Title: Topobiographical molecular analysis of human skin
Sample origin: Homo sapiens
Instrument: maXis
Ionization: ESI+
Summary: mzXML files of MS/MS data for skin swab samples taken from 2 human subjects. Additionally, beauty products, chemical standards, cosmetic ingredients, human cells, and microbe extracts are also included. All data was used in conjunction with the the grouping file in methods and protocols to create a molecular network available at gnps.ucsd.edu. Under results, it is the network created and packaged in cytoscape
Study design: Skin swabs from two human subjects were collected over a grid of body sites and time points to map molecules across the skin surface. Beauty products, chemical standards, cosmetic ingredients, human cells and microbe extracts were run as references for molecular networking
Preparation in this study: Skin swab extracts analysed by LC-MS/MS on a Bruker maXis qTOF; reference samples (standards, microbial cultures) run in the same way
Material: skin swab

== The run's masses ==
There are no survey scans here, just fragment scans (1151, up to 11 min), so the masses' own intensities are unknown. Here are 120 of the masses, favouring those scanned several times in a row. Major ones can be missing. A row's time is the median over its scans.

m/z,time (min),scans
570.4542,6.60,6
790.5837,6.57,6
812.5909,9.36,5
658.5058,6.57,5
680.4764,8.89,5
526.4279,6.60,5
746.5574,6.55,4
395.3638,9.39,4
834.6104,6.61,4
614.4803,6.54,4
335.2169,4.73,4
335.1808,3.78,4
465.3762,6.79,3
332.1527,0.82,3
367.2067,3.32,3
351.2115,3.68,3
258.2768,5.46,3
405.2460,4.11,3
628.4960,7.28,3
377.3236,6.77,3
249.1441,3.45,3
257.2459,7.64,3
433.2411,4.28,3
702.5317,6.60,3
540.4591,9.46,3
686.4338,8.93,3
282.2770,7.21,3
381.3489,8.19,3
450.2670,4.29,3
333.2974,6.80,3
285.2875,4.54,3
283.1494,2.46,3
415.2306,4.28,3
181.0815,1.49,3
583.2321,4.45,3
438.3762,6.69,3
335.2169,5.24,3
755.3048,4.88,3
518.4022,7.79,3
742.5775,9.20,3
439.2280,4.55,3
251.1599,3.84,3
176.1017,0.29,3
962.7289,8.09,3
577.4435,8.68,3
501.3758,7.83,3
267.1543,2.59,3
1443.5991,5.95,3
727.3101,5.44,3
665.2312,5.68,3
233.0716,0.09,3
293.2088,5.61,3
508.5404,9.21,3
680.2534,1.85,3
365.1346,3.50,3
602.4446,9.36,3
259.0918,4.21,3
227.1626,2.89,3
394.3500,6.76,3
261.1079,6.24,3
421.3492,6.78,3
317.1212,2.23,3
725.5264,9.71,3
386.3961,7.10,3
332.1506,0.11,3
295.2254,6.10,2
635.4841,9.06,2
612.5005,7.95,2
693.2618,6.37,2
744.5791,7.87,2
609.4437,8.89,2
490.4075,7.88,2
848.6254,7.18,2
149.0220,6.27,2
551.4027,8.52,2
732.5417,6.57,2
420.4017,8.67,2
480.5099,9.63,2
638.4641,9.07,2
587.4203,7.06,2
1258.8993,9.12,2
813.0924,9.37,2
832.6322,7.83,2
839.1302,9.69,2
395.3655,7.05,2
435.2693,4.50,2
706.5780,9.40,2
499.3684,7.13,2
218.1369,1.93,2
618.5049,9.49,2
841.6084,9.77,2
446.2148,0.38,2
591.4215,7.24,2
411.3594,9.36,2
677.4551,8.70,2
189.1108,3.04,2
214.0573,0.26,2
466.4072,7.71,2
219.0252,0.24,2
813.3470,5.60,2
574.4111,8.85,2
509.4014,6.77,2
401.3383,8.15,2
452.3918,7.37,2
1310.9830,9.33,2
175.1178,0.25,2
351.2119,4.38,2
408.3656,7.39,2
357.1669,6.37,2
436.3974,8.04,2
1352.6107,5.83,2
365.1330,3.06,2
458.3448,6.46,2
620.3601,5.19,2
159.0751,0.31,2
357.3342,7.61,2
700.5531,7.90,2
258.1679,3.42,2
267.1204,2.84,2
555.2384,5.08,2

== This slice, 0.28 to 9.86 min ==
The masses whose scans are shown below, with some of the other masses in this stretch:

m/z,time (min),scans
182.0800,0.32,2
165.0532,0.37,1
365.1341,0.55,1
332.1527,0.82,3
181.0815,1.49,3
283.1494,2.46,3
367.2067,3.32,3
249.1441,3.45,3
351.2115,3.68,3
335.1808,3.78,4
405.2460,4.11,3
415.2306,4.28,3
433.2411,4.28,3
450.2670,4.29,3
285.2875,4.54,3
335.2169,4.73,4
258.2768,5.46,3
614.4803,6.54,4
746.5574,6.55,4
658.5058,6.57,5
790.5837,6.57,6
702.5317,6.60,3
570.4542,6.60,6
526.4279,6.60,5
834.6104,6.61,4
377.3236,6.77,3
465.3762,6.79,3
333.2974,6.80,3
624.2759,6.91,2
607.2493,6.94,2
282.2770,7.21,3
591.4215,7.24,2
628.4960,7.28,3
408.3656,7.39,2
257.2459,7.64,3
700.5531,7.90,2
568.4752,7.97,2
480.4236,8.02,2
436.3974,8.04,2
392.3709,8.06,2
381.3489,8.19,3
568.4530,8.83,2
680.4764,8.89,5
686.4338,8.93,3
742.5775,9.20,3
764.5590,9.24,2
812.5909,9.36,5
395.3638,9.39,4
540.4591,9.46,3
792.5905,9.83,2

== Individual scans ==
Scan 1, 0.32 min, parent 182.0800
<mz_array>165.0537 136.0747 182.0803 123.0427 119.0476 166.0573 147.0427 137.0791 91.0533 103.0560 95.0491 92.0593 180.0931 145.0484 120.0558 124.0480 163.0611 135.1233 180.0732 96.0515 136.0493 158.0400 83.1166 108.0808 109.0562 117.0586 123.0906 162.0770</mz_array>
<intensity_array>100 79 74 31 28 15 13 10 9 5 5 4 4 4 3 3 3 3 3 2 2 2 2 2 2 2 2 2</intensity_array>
[M+H]+ of C9H11NO3: Tyrosine, NC(Cc1ccc(O)cc1)C(=O)O. Class: Carboxylic acids and derivatives.
Structure candidates for C9H11NO3 [M+H]+, most likely first:
  92% Tyrosine, NC(Cc1ccc(O)cc1)C(=O)O
  8% none of these

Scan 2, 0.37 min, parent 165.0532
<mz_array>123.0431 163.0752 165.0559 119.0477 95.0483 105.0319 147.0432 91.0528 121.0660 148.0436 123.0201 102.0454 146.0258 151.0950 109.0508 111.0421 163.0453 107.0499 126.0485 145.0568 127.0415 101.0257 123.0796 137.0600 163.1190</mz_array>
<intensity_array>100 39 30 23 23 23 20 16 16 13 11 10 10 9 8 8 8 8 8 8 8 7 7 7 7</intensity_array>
Appears at about the same time as scan 1, and the two masses fit one molecule, C9H11NO3, as [M+H]+ there and [M+H-NH3]+ here. So this ion is probably C9H9O3+.

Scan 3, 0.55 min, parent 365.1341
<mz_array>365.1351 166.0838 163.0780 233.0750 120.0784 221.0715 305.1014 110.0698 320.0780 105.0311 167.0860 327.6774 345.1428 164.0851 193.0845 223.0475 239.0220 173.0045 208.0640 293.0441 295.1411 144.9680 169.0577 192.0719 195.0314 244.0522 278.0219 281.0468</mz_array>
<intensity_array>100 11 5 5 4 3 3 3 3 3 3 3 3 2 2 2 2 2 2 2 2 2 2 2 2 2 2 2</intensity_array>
Composition C20H22NaO5+; not identified further. Another ion of the same compound would help confirm this.

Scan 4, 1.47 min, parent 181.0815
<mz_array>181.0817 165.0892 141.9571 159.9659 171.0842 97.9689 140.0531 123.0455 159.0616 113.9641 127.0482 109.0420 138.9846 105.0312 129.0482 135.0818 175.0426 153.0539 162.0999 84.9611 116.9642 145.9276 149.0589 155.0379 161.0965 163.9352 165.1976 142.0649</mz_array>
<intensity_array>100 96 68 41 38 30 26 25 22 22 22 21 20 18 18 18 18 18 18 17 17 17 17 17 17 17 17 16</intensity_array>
Losses from the precursor: 3 H2O to 127.0482. Ion formula probably C8H14NaO3+. Another ion of the same compound would help confirm this. Some main peaks are unassigned, so the spectrum may be mixed.

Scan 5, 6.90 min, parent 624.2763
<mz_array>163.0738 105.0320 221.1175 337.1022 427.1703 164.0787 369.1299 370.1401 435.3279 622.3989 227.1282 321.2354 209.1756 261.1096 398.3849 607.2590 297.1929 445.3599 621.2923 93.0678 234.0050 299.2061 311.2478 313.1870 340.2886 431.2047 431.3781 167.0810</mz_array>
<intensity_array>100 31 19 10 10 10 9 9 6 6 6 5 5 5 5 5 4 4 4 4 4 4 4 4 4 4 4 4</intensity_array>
Ion C34H42NO10+, likely [M+NH4]+ of C34H38O10; structure open. Class: Benzene and substituted derivatives.

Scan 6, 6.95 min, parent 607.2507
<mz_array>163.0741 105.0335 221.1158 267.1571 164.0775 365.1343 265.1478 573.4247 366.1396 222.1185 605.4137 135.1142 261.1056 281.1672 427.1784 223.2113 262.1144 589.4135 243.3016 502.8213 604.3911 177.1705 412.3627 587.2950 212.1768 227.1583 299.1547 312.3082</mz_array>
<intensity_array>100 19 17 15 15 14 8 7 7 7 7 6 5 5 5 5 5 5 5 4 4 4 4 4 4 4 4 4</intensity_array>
Appears at about the same time as scan 5, and the two masses fit one molecule, C34H38O10, as [M+NH4]+ there and [M+H]+ here. The ion is then C34H39O10+.

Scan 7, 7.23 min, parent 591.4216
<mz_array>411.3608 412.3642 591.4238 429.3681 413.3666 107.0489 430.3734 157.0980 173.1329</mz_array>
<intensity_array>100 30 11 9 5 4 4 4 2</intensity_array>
Ion C35H59O7+, likely [M+H]+ of C35H58O7; structure open.
Structure candidates for C35H58O7 [M+H]+, most likely first:
  47% CCC(CCC(C)C1CCC2C3C(=O)C=C4CC(OC5OC(CO)C(O)C(O)C5O)CCC4(C)C3CCC12C)C(C)C
  53% none of these

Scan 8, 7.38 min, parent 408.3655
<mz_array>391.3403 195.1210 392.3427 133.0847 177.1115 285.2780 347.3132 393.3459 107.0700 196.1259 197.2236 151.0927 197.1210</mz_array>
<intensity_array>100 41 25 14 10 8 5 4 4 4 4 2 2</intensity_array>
Assigned ions: 391.3403 C22H47O5+, 347.3132 C20H43O4+, 195.1210 C8H19O5+. Ion C22H50NO5+, likely [M+NH4]+ of C22H46O5; structure open. Class: Organooxygen compounds.
Structure candidates for C22H46O5 [M+NH4]+, most likely first:
  45% 2-[2-[2-(2-tetradecoxyethoxy)ethoxy]ethoxy]ethanol, CCCCCCCCCCCCCCOCCOCCOCCOCCO
  3% CCCCCCCCCCC(C)CCOCCOCCOCCOCCO (in silico)
  52% none of these

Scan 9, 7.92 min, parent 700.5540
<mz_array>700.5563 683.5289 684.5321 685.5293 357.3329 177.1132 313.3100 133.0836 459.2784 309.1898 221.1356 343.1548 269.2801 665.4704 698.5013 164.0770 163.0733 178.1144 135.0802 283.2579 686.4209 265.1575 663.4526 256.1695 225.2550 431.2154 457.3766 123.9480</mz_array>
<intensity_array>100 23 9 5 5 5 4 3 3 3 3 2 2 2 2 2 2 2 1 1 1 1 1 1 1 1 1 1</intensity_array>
Composition C36H78NO11+; not identified further. Class: Organooxygen compounds.

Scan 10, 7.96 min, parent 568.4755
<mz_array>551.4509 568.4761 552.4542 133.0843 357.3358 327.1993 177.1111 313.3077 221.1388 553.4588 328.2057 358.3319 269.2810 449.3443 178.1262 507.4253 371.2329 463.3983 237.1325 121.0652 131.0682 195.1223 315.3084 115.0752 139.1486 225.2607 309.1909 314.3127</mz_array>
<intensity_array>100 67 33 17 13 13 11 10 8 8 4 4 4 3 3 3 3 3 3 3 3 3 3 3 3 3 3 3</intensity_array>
Ion C30H66NO8+, likely [M+NH4]+ of C30H62O8; structure open. Class: Organooxygen compounds.
Structure candidates for C30H62O8 [M+NH4]+, most likely first:
  52% CCCCCCCCCCCCCCCCOCCOCCOCCOCCOCCOCCOCCO
  4% CCCCCCCCC(CCCCCC)COCCOCCOCCOCCOCCOCCOCCO
  44% none of these

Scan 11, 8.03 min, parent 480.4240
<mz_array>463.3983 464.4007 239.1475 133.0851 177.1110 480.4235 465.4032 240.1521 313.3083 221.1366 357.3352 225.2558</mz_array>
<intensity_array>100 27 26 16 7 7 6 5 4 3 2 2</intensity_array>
Ion C26H58NO6+, likely [M+NH4]+ of C26H54O6; structure open.
Structure candidates for C26H54O6 [M+NH4]+, most likely first:
  46% 2-[2-[2-[2-(2-hexadecoxyethoxy)ethoxy]ethoxy]ethoxy]ethanol, CCCCCCCCCCCCCCCCOCCOCCOCCOCCOCCO
  54% none of these

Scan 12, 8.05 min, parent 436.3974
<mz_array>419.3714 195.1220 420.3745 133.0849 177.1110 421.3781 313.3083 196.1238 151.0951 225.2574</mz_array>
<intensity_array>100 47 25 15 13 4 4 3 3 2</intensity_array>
Fragment formulas: 419.3714 C24H51O5+, 195.1220 C8H19O5+. Ion C24H54NO5+, likely [M+NH4]+ of C24H50O5; structure open. Class: Organooxygen compounds.
Structure candidates for C24H50O5 [M+NH4]+, most likely first:
  50% 2-[2-[2-(2-hexadecoxyethoxy)ethoxy]ethoxy]ethanol, CCCCCCCCCCCCCCCCOCCOCCOCCOCCO
  50% none of these

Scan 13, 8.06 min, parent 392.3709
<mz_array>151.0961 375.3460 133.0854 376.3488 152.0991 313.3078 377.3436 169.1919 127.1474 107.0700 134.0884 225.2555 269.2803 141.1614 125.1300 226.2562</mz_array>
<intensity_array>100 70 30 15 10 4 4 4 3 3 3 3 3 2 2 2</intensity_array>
Ion C22H50NO4+, likely [M+NH4]+ of C22H46O4; structure open.
Structure candidates for C22H46O4 [M+NH4]+, most likely first:
  29% 2-[2-(2-hexadecoxyethoxy)ethoxy]ethanol, CCCCCCCCCCCCCCCCOCCOCCOCCO
  12% 2-[2-[2-(2-hexyldecoxy)ethoxy]ethoxy]ethanol, CCCCCCCCC(CCCCCC)COCCOCCOCCO
  59% none of these

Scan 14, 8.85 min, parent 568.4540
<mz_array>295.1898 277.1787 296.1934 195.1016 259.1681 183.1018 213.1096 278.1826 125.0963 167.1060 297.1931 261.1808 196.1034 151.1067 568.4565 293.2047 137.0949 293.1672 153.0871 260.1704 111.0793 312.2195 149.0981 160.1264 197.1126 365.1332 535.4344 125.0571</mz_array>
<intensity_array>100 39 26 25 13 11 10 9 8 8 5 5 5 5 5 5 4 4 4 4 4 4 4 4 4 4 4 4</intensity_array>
Ion C33H62NO6+, likely [M+NH4]+ of C33H58O6; structure open.

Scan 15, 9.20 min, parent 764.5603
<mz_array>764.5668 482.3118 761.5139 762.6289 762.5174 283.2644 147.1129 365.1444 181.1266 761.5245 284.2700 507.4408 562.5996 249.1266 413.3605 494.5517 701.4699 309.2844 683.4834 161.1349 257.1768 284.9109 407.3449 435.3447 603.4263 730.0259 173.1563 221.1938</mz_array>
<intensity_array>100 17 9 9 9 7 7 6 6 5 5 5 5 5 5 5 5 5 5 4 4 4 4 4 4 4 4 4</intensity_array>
Lipid HexCer 36:2;O3 (C42H79NO9, [M+Na]+); chains and positions are not fixed. Another ion of the same compound would help confirm this.

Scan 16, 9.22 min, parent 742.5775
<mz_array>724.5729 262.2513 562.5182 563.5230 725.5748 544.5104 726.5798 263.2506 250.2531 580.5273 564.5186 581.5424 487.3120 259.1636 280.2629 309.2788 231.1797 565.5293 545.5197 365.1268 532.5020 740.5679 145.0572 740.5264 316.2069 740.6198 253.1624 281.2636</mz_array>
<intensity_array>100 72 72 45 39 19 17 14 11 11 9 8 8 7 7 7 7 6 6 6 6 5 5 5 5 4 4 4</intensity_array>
Elutes with scan 15, and the two masses fit one molecule, C42H79NO9, as [M+Na]+ there and [M+H]+ here. That would make the ion C42H80NO9+.

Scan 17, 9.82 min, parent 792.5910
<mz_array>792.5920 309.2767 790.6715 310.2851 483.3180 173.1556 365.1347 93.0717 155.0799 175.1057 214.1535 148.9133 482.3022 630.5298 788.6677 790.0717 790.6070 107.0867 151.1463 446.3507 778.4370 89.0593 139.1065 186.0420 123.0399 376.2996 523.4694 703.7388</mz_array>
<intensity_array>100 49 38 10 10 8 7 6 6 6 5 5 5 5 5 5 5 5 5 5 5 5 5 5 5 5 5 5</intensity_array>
Lipid HexCer 38:2;O3 (C44H83NO9, [M+Na]+); chains and positions are not fixed. Another ion of the same compound would help confirm this.

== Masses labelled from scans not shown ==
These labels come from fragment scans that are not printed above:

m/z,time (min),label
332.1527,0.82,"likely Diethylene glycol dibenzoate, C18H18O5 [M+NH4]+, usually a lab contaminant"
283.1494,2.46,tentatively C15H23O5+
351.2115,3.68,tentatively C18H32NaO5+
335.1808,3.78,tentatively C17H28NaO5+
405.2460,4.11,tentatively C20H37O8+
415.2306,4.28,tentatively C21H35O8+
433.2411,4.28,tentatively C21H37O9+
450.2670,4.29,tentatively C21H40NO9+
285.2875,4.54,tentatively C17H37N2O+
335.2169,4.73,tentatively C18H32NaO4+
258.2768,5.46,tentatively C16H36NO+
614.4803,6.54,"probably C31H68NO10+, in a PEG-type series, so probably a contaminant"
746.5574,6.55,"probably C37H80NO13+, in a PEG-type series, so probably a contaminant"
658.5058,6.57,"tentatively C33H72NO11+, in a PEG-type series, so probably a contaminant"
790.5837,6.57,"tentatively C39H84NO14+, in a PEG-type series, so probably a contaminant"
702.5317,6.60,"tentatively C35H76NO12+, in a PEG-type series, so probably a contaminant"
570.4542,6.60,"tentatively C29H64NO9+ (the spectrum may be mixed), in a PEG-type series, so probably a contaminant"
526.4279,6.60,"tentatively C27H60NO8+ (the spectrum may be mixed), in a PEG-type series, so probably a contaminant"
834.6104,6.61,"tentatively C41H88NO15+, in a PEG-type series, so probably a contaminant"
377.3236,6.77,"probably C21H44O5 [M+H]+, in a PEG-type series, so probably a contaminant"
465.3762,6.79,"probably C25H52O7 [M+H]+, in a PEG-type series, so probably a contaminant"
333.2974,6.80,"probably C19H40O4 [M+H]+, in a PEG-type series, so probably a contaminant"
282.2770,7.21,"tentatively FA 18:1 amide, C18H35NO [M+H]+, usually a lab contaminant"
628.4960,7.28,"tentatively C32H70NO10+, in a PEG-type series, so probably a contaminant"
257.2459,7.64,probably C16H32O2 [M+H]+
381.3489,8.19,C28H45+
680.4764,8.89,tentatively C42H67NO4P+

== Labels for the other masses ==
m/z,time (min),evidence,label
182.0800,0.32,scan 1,"Tyrosine, C9H11NO3 [M+H]+"
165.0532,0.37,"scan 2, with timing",probably [M+H-NH3]+ of the molecule that gives 182.0800 (Tyrosine)
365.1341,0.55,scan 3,probably C20H22NaO5+
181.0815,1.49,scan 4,tentatively C8H14NaO3+ (the spectrum may be mixed)
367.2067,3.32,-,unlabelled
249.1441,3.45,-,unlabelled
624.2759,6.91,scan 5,probably C34H38O10 [M+NH4]+
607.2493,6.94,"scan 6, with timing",probably [M+H]+ of the molecule that gives 624.2759 (C34H38O10)
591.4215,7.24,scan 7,probably C35H58O7 [M+H]+
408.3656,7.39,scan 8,"probably C22H46O5 [M+NH4]+, in a PEG-type series, so probably a contaminant"
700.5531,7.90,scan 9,"C36H78NO11+, in a PEG-type series, so probably a contaminant"
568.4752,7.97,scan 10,"probably C30H62O8 [M+NH4]+, in a PEG-type series, so probably a contaminant"
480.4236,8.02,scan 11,"probably C26H54O6 [M+NH4]+, in a PEG-type series, so probably a contaminant"
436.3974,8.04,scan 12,"probably C24H50O5 [M+NH4]+, in a PEG-type series, so probably a contaminant"
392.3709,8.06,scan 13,"probably C22H46O4 [M+NH4]+, in a PEG-type series, so probably a contaminant"
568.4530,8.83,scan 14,probably C33H58O6 [M+NH4]+
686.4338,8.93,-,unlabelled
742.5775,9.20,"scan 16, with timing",probably [M+H]+ of the molecule that gives 764.5590 (likely HexCer 36:2;O3)
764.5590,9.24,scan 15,"likely HexCer 36:2;O3, C42H79NO9 [M+Na]+"
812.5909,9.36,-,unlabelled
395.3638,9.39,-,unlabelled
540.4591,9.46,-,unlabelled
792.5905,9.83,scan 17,"likely HexCer 38:2;O3, C44H83NO9 [M+Na]+"

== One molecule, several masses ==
- At 0.32 min, 2 masses probably come from one molecule, Tyrosine (C9H11NO3): 182.0800 [M+H]+ and 165.0532 [M+H-NH3]+.
- At 6.91 min, 2 masses probably come from one molecule, C34H38O10: 624.2759 [M+NH4]+ and 607.2493 [M+H]+.
- At 9.24 min, 2 masses probably come from one molecule, likely HexCer 36:2;O3 (C42H79NO9): 764.5590 [M+Na]+ and 742.5775 [M+H]+.